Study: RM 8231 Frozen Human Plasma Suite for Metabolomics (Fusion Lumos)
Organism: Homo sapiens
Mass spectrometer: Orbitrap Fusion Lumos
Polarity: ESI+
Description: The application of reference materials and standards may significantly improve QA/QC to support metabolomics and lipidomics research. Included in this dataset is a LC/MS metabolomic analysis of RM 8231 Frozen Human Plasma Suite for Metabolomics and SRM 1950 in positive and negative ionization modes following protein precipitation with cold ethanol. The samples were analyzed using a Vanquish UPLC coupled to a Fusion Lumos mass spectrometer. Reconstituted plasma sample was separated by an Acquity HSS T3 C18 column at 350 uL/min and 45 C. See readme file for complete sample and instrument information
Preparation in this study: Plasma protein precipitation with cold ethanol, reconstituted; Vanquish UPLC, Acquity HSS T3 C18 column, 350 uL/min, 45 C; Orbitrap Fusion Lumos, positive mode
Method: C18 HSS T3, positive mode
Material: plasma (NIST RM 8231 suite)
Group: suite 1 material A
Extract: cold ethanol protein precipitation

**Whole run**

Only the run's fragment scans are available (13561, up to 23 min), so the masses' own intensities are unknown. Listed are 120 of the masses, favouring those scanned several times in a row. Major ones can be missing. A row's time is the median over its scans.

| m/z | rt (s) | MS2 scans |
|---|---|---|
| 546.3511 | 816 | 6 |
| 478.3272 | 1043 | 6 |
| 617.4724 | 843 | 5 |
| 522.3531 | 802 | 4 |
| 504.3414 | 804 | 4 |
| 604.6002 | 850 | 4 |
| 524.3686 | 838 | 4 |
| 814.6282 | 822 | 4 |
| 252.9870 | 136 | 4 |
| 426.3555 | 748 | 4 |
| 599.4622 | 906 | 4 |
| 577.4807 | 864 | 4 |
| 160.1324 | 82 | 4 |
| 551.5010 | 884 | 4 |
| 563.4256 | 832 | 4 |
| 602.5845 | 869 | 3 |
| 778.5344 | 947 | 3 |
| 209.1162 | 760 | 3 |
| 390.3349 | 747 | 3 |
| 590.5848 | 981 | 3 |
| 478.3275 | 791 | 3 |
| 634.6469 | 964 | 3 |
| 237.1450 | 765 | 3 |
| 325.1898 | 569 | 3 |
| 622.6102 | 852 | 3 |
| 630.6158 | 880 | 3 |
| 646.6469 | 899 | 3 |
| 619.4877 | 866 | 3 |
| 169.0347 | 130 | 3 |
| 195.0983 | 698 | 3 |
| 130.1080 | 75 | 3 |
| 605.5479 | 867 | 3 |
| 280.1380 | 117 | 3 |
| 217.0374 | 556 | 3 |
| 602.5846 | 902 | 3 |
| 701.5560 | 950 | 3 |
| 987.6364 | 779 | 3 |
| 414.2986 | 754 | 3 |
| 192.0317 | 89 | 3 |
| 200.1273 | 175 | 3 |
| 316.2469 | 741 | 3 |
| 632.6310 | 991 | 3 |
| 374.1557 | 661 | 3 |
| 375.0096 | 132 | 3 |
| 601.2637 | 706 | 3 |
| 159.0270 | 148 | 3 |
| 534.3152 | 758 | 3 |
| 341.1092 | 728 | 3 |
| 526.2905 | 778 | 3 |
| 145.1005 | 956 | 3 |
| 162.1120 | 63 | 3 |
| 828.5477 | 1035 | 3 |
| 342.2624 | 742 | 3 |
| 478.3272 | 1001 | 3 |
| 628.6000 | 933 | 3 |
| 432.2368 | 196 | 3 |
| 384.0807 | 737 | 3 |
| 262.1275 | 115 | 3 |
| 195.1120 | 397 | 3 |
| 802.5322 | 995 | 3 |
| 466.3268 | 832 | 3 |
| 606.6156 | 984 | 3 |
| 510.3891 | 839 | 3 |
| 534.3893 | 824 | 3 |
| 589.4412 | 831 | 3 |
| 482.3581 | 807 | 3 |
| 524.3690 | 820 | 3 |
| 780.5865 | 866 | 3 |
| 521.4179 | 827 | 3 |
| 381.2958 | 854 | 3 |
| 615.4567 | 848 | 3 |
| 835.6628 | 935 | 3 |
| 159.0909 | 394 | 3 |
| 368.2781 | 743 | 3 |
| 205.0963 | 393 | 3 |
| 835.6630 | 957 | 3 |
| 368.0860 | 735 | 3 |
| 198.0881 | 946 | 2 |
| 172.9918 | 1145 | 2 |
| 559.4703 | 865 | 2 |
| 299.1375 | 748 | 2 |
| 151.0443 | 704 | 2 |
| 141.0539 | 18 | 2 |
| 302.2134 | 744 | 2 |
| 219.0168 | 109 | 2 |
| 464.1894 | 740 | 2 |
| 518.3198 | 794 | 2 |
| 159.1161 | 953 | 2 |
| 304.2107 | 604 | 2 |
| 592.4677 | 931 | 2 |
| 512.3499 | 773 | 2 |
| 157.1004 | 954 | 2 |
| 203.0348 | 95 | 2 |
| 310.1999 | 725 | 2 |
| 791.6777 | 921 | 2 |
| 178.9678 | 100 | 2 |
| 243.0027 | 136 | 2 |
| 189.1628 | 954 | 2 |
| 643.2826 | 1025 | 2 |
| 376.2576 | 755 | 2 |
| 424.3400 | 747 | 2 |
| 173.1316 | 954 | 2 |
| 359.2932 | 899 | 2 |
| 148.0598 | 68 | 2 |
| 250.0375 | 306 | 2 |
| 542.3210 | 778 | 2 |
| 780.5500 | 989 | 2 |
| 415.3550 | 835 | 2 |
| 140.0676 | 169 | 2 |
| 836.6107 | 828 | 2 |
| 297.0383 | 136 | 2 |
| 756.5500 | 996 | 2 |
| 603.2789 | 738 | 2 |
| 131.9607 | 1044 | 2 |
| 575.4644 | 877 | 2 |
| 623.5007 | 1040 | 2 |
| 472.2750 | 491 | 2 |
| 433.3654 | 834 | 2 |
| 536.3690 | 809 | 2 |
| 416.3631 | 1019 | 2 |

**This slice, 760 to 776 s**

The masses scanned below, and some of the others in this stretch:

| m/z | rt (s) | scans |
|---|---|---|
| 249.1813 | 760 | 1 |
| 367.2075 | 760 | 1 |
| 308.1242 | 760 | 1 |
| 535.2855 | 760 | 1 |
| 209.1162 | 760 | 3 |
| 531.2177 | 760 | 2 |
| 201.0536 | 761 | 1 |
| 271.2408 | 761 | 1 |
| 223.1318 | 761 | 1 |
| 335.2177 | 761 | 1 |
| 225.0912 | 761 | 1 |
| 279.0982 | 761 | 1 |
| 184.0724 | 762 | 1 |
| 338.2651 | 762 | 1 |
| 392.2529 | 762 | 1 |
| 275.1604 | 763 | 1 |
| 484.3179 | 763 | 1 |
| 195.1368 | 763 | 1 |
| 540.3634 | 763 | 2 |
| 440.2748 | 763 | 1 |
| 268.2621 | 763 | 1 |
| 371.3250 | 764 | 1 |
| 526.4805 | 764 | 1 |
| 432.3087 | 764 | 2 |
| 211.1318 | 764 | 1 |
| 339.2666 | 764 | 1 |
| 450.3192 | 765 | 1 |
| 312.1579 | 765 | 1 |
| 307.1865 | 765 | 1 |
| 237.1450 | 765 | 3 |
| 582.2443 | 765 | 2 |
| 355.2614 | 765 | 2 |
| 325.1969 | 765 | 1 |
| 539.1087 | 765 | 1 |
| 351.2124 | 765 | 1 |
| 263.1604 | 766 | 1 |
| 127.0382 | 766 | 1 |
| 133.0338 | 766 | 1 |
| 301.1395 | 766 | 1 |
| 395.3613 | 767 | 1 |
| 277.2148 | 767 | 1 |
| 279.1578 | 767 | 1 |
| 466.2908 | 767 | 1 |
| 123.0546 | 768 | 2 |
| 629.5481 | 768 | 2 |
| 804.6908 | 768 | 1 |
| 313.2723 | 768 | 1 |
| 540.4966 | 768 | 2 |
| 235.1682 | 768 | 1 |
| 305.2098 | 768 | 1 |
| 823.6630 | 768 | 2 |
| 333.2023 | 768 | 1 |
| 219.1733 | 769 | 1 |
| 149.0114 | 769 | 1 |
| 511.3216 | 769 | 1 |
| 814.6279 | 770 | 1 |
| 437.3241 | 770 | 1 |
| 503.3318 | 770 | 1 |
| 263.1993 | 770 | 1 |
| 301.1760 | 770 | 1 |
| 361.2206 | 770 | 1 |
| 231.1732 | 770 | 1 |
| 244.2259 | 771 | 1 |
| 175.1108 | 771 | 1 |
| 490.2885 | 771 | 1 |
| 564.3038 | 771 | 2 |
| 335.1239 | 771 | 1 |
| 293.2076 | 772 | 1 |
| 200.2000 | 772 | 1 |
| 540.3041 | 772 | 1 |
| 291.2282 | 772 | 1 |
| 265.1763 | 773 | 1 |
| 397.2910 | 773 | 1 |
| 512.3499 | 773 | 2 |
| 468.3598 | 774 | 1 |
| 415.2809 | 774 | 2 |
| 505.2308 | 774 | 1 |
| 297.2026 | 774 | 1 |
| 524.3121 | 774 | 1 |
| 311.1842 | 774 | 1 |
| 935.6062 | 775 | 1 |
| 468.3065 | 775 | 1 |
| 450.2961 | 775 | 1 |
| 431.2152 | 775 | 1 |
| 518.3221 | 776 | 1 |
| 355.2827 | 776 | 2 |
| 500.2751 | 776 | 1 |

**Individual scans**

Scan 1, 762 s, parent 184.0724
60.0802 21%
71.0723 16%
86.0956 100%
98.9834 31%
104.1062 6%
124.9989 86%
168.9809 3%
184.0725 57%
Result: Ion formula C5H15NO4P+; adduct and structure open.
Assigned peaks: 184.0725 = precursor; 124.9989 = C2H6O4P+ (C3H9N lost); 104.1062 = C5H14NO+ (HPO3 lost); 98.9834 = H4O4P+ (C5H11N lost); 86.0956 = C5H12N+ (H3PO4 lost); 60.0802 = C3H10N+ (C2H5O4P lost)

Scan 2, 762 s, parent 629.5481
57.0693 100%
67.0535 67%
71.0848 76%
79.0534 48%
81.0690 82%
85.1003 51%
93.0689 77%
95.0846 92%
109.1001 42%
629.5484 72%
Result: Best ion formula, uncertain: C41H73O4+.
Assigned peaks: 629.5484 = precursor; 109.1001 = C8H13+; 95.0846 = C7H11+; 93.0689 = C7H9+; 85.1003 = C6H13+; 81.0690 = C6H9+; 79.0534 = C6H7+; 71.0848 = C5H11+; 67.0535 = C5H7+; 57.0693 = C4H9+

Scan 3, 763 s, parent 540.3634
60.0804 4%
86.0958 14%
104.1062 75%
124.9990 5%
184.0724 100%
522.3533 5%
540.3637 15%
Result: C26H55NO8P+; most likely C26H54NO8P as [M+H]+. No structure assigned. Likely class: Glycerophospholipids.
Assigned peaks: 540.3637 = precursor; 522.3533 = C26H53NO7P+ (H2O lost); 184.0724 = C5H15NO4P+; 124.9990 = C2H6O4P+; 104.1062 = C5H14NO+; 86.0958 = C5H12N+; 60.0804 = C3H10N+

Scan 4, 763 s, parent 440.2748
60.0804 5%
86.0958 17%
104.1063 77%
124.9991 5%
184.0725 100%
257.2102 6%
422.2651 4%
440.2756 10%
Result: lysophosphatidylcholine; LPC 12:0; C20H42NO7P; [M+H]+.
Assigned peaks: 440.2756 = precursor; 257.2102 = C15H29O3+ (C5H14NO4P lost); 184.0725 = C5H15NO4P+; 124.9991 = C2H6O4P+; 104.1063 = C5H14NO+; 86.0958 = C5H12N+; 60.0804 = C3H10N+

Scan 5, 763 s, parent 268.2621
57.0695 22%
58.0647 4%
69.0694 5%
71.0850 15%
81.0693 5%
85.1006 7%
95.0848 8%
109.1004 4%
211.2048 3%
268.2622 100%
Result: Ion formula C17H34NO+; adduct and structure open.
Assigned peaks: 268.2622 = precursor; 211.2048 = C14H27O+ (C3H7N lost); 109.1004 = C8H13+ (C9H21NO lost); 95.0848 = C7H11+ (C10H23NO lost); 85.1006 = C6H13+ (C11H21NO lost); 81.0693 = C6H9+ (C11H25NO lost); 71.0850 = C5H11+ (C12H23NO lost); 69.0694 = C5H9+ (C12H25NO lost); 58.0647 = C3H8N+; 57.0695 = C4H9+

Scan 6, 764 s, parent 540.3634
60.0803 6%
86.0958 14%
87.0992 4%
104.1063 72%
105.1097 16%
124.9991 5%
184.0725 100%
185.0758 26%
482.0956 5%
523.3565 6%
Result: A weak lead: LPC 18:0;O, C26H54NO8P, [M+H]+.
Assigned peaks: 184.0725 = C5H15NO4P+; 124.9991 = C2H6O4P+; 104.1063 = C5H14NO+; 86.0958 = C5H12N+; 60.0803 = C3H10N+

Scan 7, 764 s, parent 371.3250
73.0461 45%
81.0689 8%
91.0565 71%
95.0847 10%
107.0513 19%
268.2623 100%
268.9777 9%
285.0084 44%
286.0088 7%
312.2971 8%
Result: Best ion formula, uncertain: C21H43N2O3+. Much of the strong signal is not assigned to this ion.

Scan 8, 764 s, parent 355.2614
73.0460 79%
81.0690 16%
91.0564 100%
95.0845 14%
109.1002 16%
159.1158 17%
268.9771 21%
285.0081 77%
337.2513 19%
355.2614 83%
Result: Ion formula C24H35O2+; adduct and structure open. A better scan would help confirm this.

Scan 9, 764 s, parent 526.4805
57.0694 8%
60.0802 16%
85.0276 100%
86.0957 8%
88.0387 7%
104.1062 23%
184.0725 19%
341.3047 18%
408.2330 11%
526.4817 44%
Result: acylcarnitine; CAR 25:0; C32H63NO4; [M+H]+.
Assigned peaks: 526.4817 = precursor; 104.1062 = C5H14NO+; 88.0387 = C3H6NO2+; 86.0957 = C5H12N+; 85.0276 = C4H5O2+; 60.0802 = C3H10N+; 57.0694 = C4H9+

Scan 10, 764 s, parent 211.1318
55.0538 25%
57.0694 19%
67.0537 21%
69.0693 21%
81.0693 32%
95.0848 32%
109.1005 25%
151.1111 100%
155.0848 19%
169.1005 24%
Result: C12H19O3+; most likely C12H18O3 as [M+H]+. No structure assigned.
Assigned peaks: 151.1111 = C10H15O+ (C2H4O2 lost); 109.1005 = C8H13+ (C4H6O3 lost); 95.0848 = C7H11+ (C5H8O3 lost); 81.0693 = C6H9+ (C6H10O3 lost); 69.0693 = C5H9+ (C7H10O3 lost); 67.0537 = C5H7+ (C7H12O3 lost); 57.0694 = C4H9+ (C8H10O3 lost); 55.0538 = C4H7+ (C8H12O3 lost)
Chance of each structure for C12H18O3 [M+H]+: Jasmonic acid, CCC=CCC1C(=O)CCC1CC(=O)O: 15%; something else: 85%

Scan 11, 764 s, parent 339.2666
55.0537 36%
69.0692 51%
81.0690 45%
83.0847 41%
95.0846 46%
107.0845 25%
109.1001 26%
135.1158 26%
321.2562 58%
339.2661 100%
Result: Ion formula C24H35O+; adduct and structure open.
Assigned peaks: 339.2661 = precursor; 321.2562 = C24H33+ (H2O lost); 135.1158 = C10H15+; 109.1001 = C8H13+; 107.0845 = C8H11+; 95.0846 = C7H11+; 83.0847 = C6H11+; 81.0690 = C6H9+; 69.0692 = C5H9+; 55.0537 = C4H7+

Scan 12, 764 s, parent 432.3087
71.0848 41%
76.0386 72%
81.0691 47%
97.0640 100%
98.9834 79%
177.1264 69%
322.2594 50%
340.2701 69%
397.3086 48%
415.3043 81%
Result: [M+H-H2O]+ of C26H43NO5; a weak lead is Glycoursodeoxycholic acid, CC(CCC(=O)NCC(=O)O)C1CCC2C3C(O)CC4CC(O)CCC4(C)C3CCC12C or something close to it. Likely class: Steroids and steroid derivatives.
Assigned peaks: 415.3043 = C26H41NO3+•; 177.1264 = C12H17O+; 97.0640 = C6H9O+; 81.0691 = C6H9+; 76.0386 = C2H6NO2+; 71.0848 = C5H11+

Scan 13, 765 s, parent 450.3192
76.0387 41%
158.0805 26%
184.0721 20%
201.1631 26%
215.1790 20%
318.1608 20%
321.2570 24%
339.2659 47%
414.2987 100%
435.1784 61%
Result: C26H44NO5+; most likely C26H43NO5 as [M+H]+. No structure assigned. Likely class: Steroids and steroid derivatives.
Assigned peaks: 414.2987 = C26H40NO3+ (2 H2O lost); 339.2659 = C24H35O+; 201.1631 = C15H21+; 158.0805 = C7H12NO3+; 76.0387 = C2H6NO2+

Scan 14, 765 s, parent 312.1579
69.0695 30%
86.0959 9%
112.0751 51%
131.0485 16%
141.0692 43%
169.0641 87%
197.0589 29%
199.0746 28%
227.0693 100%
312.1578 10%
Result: Likely Piperettine, O=C(C=CC=CC=Cc1ccc2c(c1)OCO2)N1CCCCC1 (C19H21NO3, [M+H]+). Likely class: Benzodioxoles.
Assigned peaks: 312.1578 = precursor; 227.0693 = C14H11O3+ (C5H11N lost); 199.0746 = C13H11O2+ (C6H11NO lost); 197.0589 = C13H9O2+ (C6H13NO lost); 169.0641 = C12H9O+ (C7H13NO2 lost); 141.0692 = C11H9+ (C8H13NO3 lost); 131.0485 = C9H7O+ (C10H15NO2 lost); 112.0751 = C6H10NO+; 86.0959 = C5H12N+; 69.0695 = C5H9+
Chance of each structure for C19H21NO3 [M+H]+: Piperettine, O=C(C=CC=CC=Cc1ccc2c(c1)OCO2)N1CCCCC1: 72%; something else: 28%

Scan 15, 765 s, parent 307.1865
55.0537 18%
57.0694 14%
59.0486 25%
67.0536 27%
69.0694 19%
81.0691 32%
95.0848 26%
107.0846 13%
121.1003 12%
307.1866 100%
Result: Ion formula C16H28NaO4+; adduct and structure open. Another ion of the same compound would help confirm this.
Assigned peaks: 307.1866 = precursor; 121.1003 = C9H13+ (C7H15NaO4 lost); 107.0846 = C8H11+; 95.0848 = C7H11+; 81.0691 = C6H9+; 69.0694 = C5H9+; 67.0536 = C5H7+; 59.0486 = C3H7O+; 57.0694 = C4H9+; 55.0537 = C4H7+

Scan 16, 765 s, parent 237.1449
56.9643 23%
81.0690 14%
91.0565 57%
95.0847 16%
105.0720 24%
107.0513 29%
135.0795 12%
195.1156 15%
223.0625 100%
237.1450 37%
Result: Likely siloxane background ion.

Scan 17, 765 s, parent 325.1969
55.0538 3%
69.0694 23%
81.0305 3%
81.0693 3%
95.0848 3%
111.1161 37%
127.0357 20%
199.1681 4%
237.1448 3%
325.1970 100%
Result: C16H30NaO5+; most likely C16H30O5 as [M+Na]+. No structure assigned. Likely class: Carboxylic acids and derivatives.
Assigned peaks: 325.1970 = precursor; 237.1448 = C12H22NaO3+ (C4H8O2 lost); 199.1681 = C12H23O2+ (C4H7NaO3 lost); 127.0357 = C4H8NaO3+ (C12H22O2 lost); 111.1161 = C8H15+; 95.0848 = C7H11+; 81.0693 = C6H9+; 81.0305 = C3H6NaO+; 69.0694 = C5H9+; 55.0538 = C4H7+

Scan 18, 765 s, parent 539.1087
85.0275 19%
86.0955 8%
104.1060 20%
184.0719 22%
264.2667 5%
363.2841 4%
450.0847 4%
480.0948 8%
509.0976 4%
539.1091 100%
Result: Precursor loses CH2O to 509.0976. Low-mass fragments fit 104.1060 C5H14NO+, 86.0955 C5H12N+, 85.0275 C4H5O2+.

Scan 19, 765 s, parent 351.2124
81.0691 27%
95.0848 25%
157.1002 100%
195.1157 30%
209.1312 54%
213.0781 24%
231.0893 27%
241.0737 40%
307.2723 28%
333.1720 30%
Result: Low-mass fragments fit 157.1002 C12H13+, 95.0848 C7H11+, 81.0691 C6H9+.

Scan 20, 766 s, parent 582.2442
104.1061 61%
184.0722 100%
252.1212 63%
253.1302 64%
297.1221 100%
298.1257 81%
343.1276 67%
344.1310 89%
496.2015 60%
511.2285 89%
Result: Low-mass fragments fit 104.1061 C5H14NO+.

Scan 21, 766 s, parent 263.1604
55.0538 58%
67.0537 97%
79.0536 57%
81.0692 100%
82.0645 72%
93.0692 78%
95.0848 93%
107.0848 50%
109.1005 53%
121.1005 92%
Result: Best ion formula, uncertain: C14H24NaO3+.
Assigned peaks: 121.1005 = C9H13+ (C5H11NaO3 lost); 109.1005 = C8H13+ (C6H11NaO3 lost); 107.0848 = C8H11+ (C6H13NaO3 lost); 95.0848 = C7H11+ (C7H13NaO3 lost); 93.0692 = C7H9+ (C7H15NaO3 lost); 81.0692 = C6H9+ (C8H15NaO3 lost); 79.0536 = C6H7+ (C8H17NaO3 lost); 67.0537 = C5H7+ (C9H17NaO3 lost); 55.0538 = C4H7+

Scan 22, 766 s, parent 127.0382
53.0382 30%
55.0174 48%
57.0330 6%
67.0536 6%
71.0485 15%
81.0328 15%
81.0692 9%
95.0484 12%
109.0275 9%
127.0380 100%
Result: Ion formula C6H7O3+; adduct and structure open.
Assigned peaks: 127.0380 = precursor; 109.0275 = C6H5O2+ (H2O lost); 81.0328 = C5H5O+ (CH2O2 lost); 71.0485 = C4H7O+ (C2O2 lost); 57.0330 = C3H5O+ (C3H2O2 lost); 55.0174 = C3H3O+ (C3H4O2 lost); 53.0382 = C4H5+ (C2H2O3 lost)

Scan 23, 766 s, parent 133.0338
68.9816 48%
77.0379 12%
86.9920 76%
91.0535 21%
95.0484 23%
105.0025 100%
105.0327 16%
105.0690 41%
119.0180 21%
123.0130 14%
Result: Likely magnesium adduct ion: MgC3H9O4+.

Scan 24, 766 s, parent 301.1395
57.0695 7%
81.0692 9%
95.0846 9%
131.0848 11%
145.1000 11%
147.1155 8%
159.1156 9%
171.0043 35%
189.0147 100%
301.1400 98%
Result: [M+Na]+ of C16H22O4; probably MEHP, CCCCC(CC)COC(=O)c1ccccc1C(=O)O or a near isomer. Likely class: Benzene and substituted derivatives.
Assigned peaks: 301.1400 = precursor; 189.0147 = C8H6NaO4+ (C8H16 lost); 159.1156 = C12H15+ (C4H7NaO4 lost); 147.1155 = C11H15+ (C5H7NaO4 lost); 145.1000 = C11H13+ (C5H9NaO4 lost); 131.0848 = C10H11+ (C6H11NaO4 lost); 95.0846 = C7H11+; 81.0692 = C6H9+; 57.0695 = C4H9+
Chance of each structure for C16H22O4 [M+Na]+: MEHP, CCCCC(CC)COC(=O)c1ccccc1C(=O)O: 40%; Octyl hydrogen phthalate, CCCCCCCCOC(=O)c1ccccc1C(=O)O: 3%; Dibutyl phthalate, CCCCOC(=O)c1ccccc1C(=O)OCCCC: 3%; something else: 54%

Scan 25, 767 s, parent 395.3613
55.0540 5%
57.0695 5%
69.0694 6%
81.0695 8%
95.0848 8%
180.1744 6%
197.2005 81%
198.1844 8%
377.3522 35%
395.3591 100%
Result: Best ion formula, uncertain: C24H47N2O2+.
Assigned peaks: 395.3591 = precursor; 198.1844 = C12H24NO+ (C12H23NO lost); 197.2005 = C12H25N2+ (C12H22O2 lost); 95.0848 = C7H11+; 81.0695 = C6H9+; 69.0694 = C5H9+; 57.0695 = C4H9+; 55.0540 = C4H7+
Chance of each structure for C24H46N2O2 [M+H]+: 1,14-diazacyclohexacosane-2,15-dione, O=C1CCCCCCCCCCCNC(=O)CCCCCCCCCCCN1: 35%; something else: 65%

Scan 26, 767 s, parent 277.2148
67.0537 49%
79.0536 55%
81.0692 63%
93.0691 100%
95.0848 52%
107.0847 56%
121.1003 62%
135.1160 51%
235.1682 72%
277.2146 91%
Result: Ion formula C18H29O2+; adduct and structure open. Likely class: Fatty Acyls.
Assigned peaks: 277.2146 = precursor; 235.1682 = C15H23O2+ (C3H6 lost); 135.1160 = C10H15+ (C8H14O2 lost); 121.1003 = C9H13+ (C9H16O2 lost); 107.0847 = C8H11+ (C10H18O2 lost); 95.0848 = C7H11+ (C11H18O2 lost); 93.0691 = C7H9+ (C11H20O2 lost); 81.0692 = C6H9+ (C12H20O2 lost); 79.0536 = C6H7+ (C12H22O2 lost); 67.0537 = C5H7+

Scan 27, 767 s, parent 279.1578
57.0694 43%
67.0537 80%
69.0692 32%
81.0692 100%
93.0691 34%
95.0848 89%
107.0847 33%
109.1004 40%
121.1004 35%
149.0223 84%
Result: Appears at about the same time as scan 24, and the two masses fit one molecule, C16H22O4, as [M+Na]+ there and [M+H]+ here. The ion is then C16H23O4+.
Assigned peaks: 149.0223 = C8H5O3+ (C8H18O lost); 121.1004 = C9H13+ (C7H10O4 lost); 109.1004 = C8H13+ (C8H10O4 lost); 107.0847 = C8H11+ (C8H12O4 lost); 95.0848 = C7H11+ (C9H12O4 lost); 93.0691 = C7H9+ (C9H14O4 lost); 81.0692 = C6H9+ (C10H14O4 lost); 69.0692 = C5H9+; 67.0537 = C5H7+; 57.0694 = C4H9+

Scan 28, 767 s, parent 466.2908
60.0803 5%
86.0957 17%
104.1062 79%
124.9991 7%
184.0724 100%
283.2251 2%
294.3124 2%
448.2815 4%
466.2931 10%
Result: Level 3: LPC 14:1 | C22H44NO7P | [M+H]+. The chain is known only by its carbons and double bonds.
Assigned peaks: 466.2931 = precursor; 184.0724 = C5H15NO4P+; 124.9991 = C2H6O4P+; 104.1062 = C5H14NO+; 86.0957 = C5H12N+; 60.0803 = C3H10N+

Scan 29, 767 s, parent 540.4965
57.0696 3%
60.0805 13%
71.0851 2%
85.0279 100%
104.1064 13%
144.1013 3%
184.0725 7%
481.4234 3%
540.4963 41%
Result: [M+H]+ of CAR 26:0, C33H65NO4 (rule-based lipid annotation).
Assigned peaks: 540.4963 = precursor; 104.1064 = C5H14NO+; 85.0279 = C4H5O2+; 60.0805 = C3H10N+

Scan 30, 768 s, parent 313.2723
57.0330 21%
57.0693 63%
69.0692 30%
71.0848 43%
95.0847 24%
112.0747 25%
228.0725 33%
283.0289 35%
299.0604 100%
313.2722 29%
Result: Ion formula C19H37O3+; adduct and structure open.

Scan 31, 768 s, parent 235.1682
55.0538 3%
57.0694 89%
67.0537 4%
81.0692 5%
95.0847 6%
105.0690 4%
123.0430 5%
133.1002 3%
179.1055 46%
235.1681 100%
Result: Ion formula C15H23O2+; adduct and structure open. May be an in-source fragment.
Assigned peaks: 235.1681 = precursor; 179.1055 = C11H15O2+ (C4H8 lost); 123.0430 = C7H7O2+ (C8H16 lost); 105.0690 = C8H9+ (C7H14O2 lost); 95.0847 = C7H11+ (C8H12O2 lost); 81.0692 = C6H9+ (C9H14O2 lost); 67.0537 = C5H7+ (C10H16O2 lost); 57.0694 = C4H9+ (C11H14O2 lost)

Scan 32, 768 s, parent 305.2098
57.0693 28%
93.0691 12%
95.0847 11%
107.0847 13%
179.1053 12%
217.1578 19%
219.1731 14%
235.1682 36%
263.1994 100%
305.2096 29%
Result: Ion formula C19H29O3+; adduct and structure open.
Assigned peaks: 305.2096 = precursor; 263.1994 = C17H27O2+ (C2H2O lost); 235.1682 = C15H23O2+ (C4H6O lost); 219.1731 = C15H23O+ (C4H6O2 lost); 217.1578 = C15H21O+ (C4H8O2 lost); 179.1053 = C11H15O2+ (C8H14O lost); 107.0847 = C8H11+ (C11H18O3 lost); 95.0847 = C7H11+; 93.0691 = C7H9+; 57.0693 = C4H9+

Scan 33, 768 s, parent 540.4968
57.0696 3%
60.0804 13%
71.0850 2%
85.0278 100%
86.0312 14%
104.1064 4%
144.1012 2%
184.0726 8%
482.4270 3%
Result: Ion formula C33H66NO4+; adduct and structure open. Likely class: Fatty Acyls.
Assigned peaks: 104.1064 = C5H14NO+; 85.0278 = C4H5O2+; 60.0804 = C3H10N+

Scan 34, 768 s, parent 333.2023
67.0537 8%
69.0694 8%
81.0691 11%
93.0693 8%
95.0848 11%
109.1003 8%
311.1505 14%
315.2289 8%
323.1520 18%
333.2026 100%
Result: Low-mass fragments fit 109.1003 C8H13+, 95.0848 C7H11+, 93.0693 C7H9+, 81.0691 C6H9+, 69.0694 C5H9+, 67.0537 C5H7+.

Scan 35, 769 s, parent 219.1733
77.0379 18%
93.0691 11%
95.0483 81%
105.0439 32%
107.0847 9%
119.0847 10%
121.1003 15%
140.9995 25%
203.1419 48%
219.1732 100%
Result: Ion formula C15H23O+; adduct and structure open.
Assigned peaks: 219.1732 = precursor; 203.1419 = C14H19O+ (CH4 lost); 121.1003 = C9H13+ (C6H10O lost); 119.0847 = C9H11+ (C6H12O lost); 107.0847 = C8H11+ (C7H12O lost); 95.0483 = C6H7O+ (C9H16 lost); 93.0691 = C7H9+ (C8H14O lost); 77.0379 = C6H5+ (C9H18O lost)
Chance of each structure: 3,5-Di-tert-butyl-4-hydroxybenzyl alcohol, CC(C)(C)c1cc(CO)cc(C(C)(C)C)c1O as [M+H-H2O]+: 19%; Muurolladie-3-One, CC1=CC2C(CC1=O)C(C)=CCC2C(C)C as [M+H]+: 4%; something else: 77%

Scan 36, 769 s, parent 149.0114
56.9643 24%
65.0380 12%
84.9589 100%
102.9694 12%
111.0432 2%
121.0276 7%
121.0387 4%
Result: Likely calcium adduct ion: CaC3H9O4+. A better scan would help confirm this.

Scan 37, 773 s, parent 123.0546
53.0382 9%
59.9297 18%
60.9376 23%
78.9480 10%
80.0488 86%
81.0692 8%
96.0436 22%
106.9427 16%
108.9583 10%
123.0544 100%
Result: Nicotinamide, NC(=O)c1cccnc1; C6H6N2O, [M+H]+. No standard was run. Likely class: Pyridines and derivatives.
Assigned peaks: 123.0544 = precursor; 96.0436 = C5H6NO+ (HCN lost); 80.0488 = C5H6N+ (HNCO lost); 53.0382 = C4H5+ (C2H2N2O lost)
Chance of each structure for C6H6N2O [M+H]+: Nicotinamide, NC(=O)c1cccnc1: 96%; something else: 4%

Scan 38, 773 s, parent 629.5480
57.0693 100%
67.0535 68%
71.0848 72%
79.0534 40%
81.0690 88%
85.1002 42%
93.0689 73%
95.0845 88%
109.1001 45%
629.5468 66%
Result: Best ion formula, uncertain: C41H73O4+.
Assigned peaks: 629.5468 = precursor; 109.1001 = C8H13+; 95.0845 = C7H11+; 93.0689 = C7H9+; 85.1002 = C6H13+; 81.0690 = C6H9+; 79.0534 = C6H7+; 71.0848 = C5H11+; 67.0535 = C5H7+; 57.0693 = C4H9+

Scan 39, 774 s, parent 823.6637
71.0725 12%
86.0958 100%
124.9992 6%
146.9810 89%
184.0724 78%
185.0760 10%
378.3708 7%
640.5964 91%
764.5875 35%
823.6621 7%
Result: Lipid SM 41:1;O2 (C46H93N2O6P, [M+Na]+); chains and positions are not fixed.
Assigned peaks: 823.6621 = precursor; 764.5875 = C43H84NNaO6P+ (C3H9N lost); 378.3708 = C25H48NO+; 146.9810 = C2H5NaO4P+; 86.0958 = C5H12N+

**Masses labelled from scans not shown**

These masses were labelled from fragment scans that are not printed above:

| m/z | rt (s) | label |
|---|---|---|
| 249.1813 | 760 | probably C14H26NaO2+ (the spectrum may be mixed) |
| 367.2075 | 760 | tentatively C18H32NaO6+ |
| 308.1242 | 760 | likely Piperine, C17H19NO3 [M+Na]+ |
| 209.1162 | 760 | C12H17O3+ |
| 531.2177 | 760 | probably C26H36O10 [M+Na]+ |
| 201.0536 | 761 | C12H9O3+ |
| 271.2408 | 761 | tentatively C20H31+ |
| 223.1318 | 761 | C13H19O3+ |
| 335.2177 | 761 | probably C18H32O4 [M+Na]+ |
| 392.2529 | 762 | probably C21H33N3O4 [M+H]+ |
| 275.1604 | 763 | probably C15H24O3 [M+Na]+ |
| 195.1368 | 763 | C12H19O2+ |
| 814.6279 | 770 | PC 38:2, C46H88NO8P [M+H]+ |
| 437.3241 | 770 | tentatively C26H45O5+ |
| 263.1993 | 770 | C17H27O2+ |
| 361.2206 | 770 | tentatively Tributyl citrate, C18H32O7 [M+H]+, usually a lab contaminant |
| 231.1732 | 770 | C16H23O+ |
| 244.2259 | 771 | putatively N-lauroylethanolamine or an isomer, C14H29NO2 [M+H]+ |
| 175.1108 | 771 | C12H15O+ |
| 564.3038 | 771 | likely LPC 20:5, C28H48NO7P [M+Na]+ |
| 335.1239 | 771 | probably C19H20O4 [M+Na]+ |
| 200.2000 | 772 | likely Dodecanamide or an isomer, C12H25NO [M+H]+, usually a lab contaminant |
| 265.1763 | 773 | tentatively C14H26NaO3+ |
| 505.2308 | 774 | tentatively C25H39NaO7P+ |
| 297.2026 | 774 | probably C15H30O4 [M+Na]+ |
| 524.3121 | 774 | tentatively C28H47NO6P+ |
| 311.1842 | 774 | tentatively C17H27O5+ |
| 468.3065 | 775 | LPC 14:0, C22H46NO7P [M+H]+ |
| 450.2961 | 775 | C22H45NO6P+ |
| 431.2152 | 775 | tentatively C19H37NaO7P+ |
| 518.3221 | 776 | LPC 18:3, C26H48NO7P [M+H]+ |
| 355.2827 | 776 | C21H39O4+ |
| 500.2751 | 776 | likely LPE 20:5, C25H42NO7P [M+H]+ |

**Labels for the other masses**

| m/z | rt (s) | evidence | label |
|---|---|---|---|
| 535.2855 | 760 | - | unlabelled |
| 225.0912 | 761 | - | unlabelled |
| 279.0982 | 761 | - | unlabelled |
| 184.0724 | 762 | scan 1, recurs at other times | C5H15NO4P+ (perhaps background, or a peak's tail) |
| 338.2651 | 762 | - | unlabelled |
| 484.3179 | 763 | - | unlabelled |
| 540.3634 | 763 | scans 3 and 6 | tentatively LPC 18:0;O, C26H54NO8P [M+H]+ |
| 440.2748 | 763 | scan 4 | LPC 12:0, C20H42NO7P [M+H]+ |
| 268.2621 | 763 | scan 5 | C17H34NO+ |
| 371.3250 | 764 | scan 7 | tentatively C21H43N2O3+ (the spectrum may be mixed) |
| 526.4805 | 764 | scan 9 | CAR 25:0, C32H63NO4 [M+H]+ |
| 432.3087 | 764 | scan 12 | tentatively Glycoursodeoxycholic acid or an isomer, C26H43NO5 [M+H-H2O]+ |
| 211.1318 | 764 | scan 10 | probably C12H18O3 [M+H]+ |
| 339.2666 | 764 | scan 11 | C24H35O+ |
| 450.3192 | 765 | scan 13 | probably C26H43NO5 [M+H]+ |
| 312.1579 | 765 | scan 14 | likely Piperettine, C19H21NO3 [M+H]+ |
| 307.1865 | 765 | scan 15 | probably C16H28NaO4+ |
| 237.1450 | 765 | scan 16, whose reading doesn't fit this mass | unlabelled |
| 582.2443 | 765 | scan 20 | unlabelled |
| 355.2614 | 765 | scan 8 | probably C24H35O2+ |
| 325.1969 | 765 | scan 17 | probably C16H30O5 [M+Na]+ |
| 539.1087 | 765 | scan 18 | unlabelled |
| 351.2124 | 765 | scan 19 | unlabelled |
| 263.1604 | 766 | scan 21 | tentatively C14H24NaO3+ |
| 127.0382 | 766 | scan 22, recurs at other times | C6H7O3+ (perhaps background, or a peak's tail) |
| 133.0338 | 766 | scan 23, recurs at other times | probably a magnesium adduct ion (perhaps background, or a peak's tail) |
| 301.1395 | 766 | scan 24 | likely MEHP or an isomer, C16H22O4 [M+Na]+, usually a lab contaminant |
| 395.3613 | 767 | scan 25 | tentatively C24H47N2O2+ |
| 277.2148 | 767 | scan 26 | C18H29O2+ |
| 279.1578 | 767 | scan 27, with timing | probably [M+H]+ of the molecule that gives 301.1395 (likely MEHP or an isomer), usually a lab contaminant |
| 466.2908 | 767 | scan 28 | LPC 14:1, C22H44NO7P [M+H]+ |
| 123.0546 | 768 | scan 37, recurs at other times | Nicotinamide, C6H6N2O [M+H]+ (perhaps background, or a peak's tail) |
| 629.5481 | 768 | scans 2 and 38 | tentatively C41H73O4+ |
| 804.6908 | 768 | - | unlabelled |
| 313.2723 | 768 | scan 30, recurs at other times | probably C19H37O3+ (perhaps background, or a peak's tail) |
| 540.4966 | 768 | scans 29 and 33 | CAR 26:0, C33H65NO4 [M+H]+ |
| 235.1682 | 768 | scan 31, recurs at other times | C15H23O2+ (perhaps background, or a peak's tail) |
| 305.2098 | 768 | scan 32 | C19H29O3+ |
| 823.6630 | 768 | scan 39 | SM 41:1;O2, C46H93N2O6P [M+Na]+ |
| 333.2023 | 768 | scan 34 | unlabelled |
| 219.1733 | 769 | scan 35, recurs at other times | C15H23O+ (perhaps background, or a peak's tail) |
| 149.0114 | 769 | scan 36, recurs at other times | probably a calcium adduct ion (perhaps background, or a peak's tail) |
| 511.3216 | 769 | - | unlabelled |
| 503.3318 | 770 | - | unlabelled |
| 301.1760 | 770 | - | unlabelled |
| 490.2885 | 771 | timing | probably [M+Na]+ of the molecule that gives 468.3065 (LPC 14:0) |
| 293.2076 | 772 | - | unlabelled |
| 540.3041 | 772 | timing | probably [M+Na]+ of the molecule that gives 518.3221 (LPC 18:3) |
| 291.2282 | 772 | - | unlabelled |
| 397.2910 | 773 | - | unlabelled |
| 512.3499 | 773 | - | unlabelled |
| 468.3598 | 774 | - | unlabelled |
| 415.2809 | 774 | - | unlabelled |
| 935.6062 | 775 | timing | probably [2M+H]+ of the molecule that gives 468.3065 (LPC 14:0) |

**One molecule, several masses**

- At 766 s, 2 masses probably come from one molecule, likely MEHP or an isomer (C16H22O4), usually a lab contaminant: 301.1395 [M+Na]+ and 279.1578 [M+H]+.
- At 775 s, 3 masses probably come from one molecule, LPC 14:0 (C22H46NO7P): 468.3065 [M+H]+, 490.2885 [M+Na]+ and 935.6062 [2M+H]+.
- At 776 s, 2 masses probably come from one molecule, LPC 18:3 (C26H48NO7P): 518.3221 [M+H]+ and 540.3041 [M+Na]+.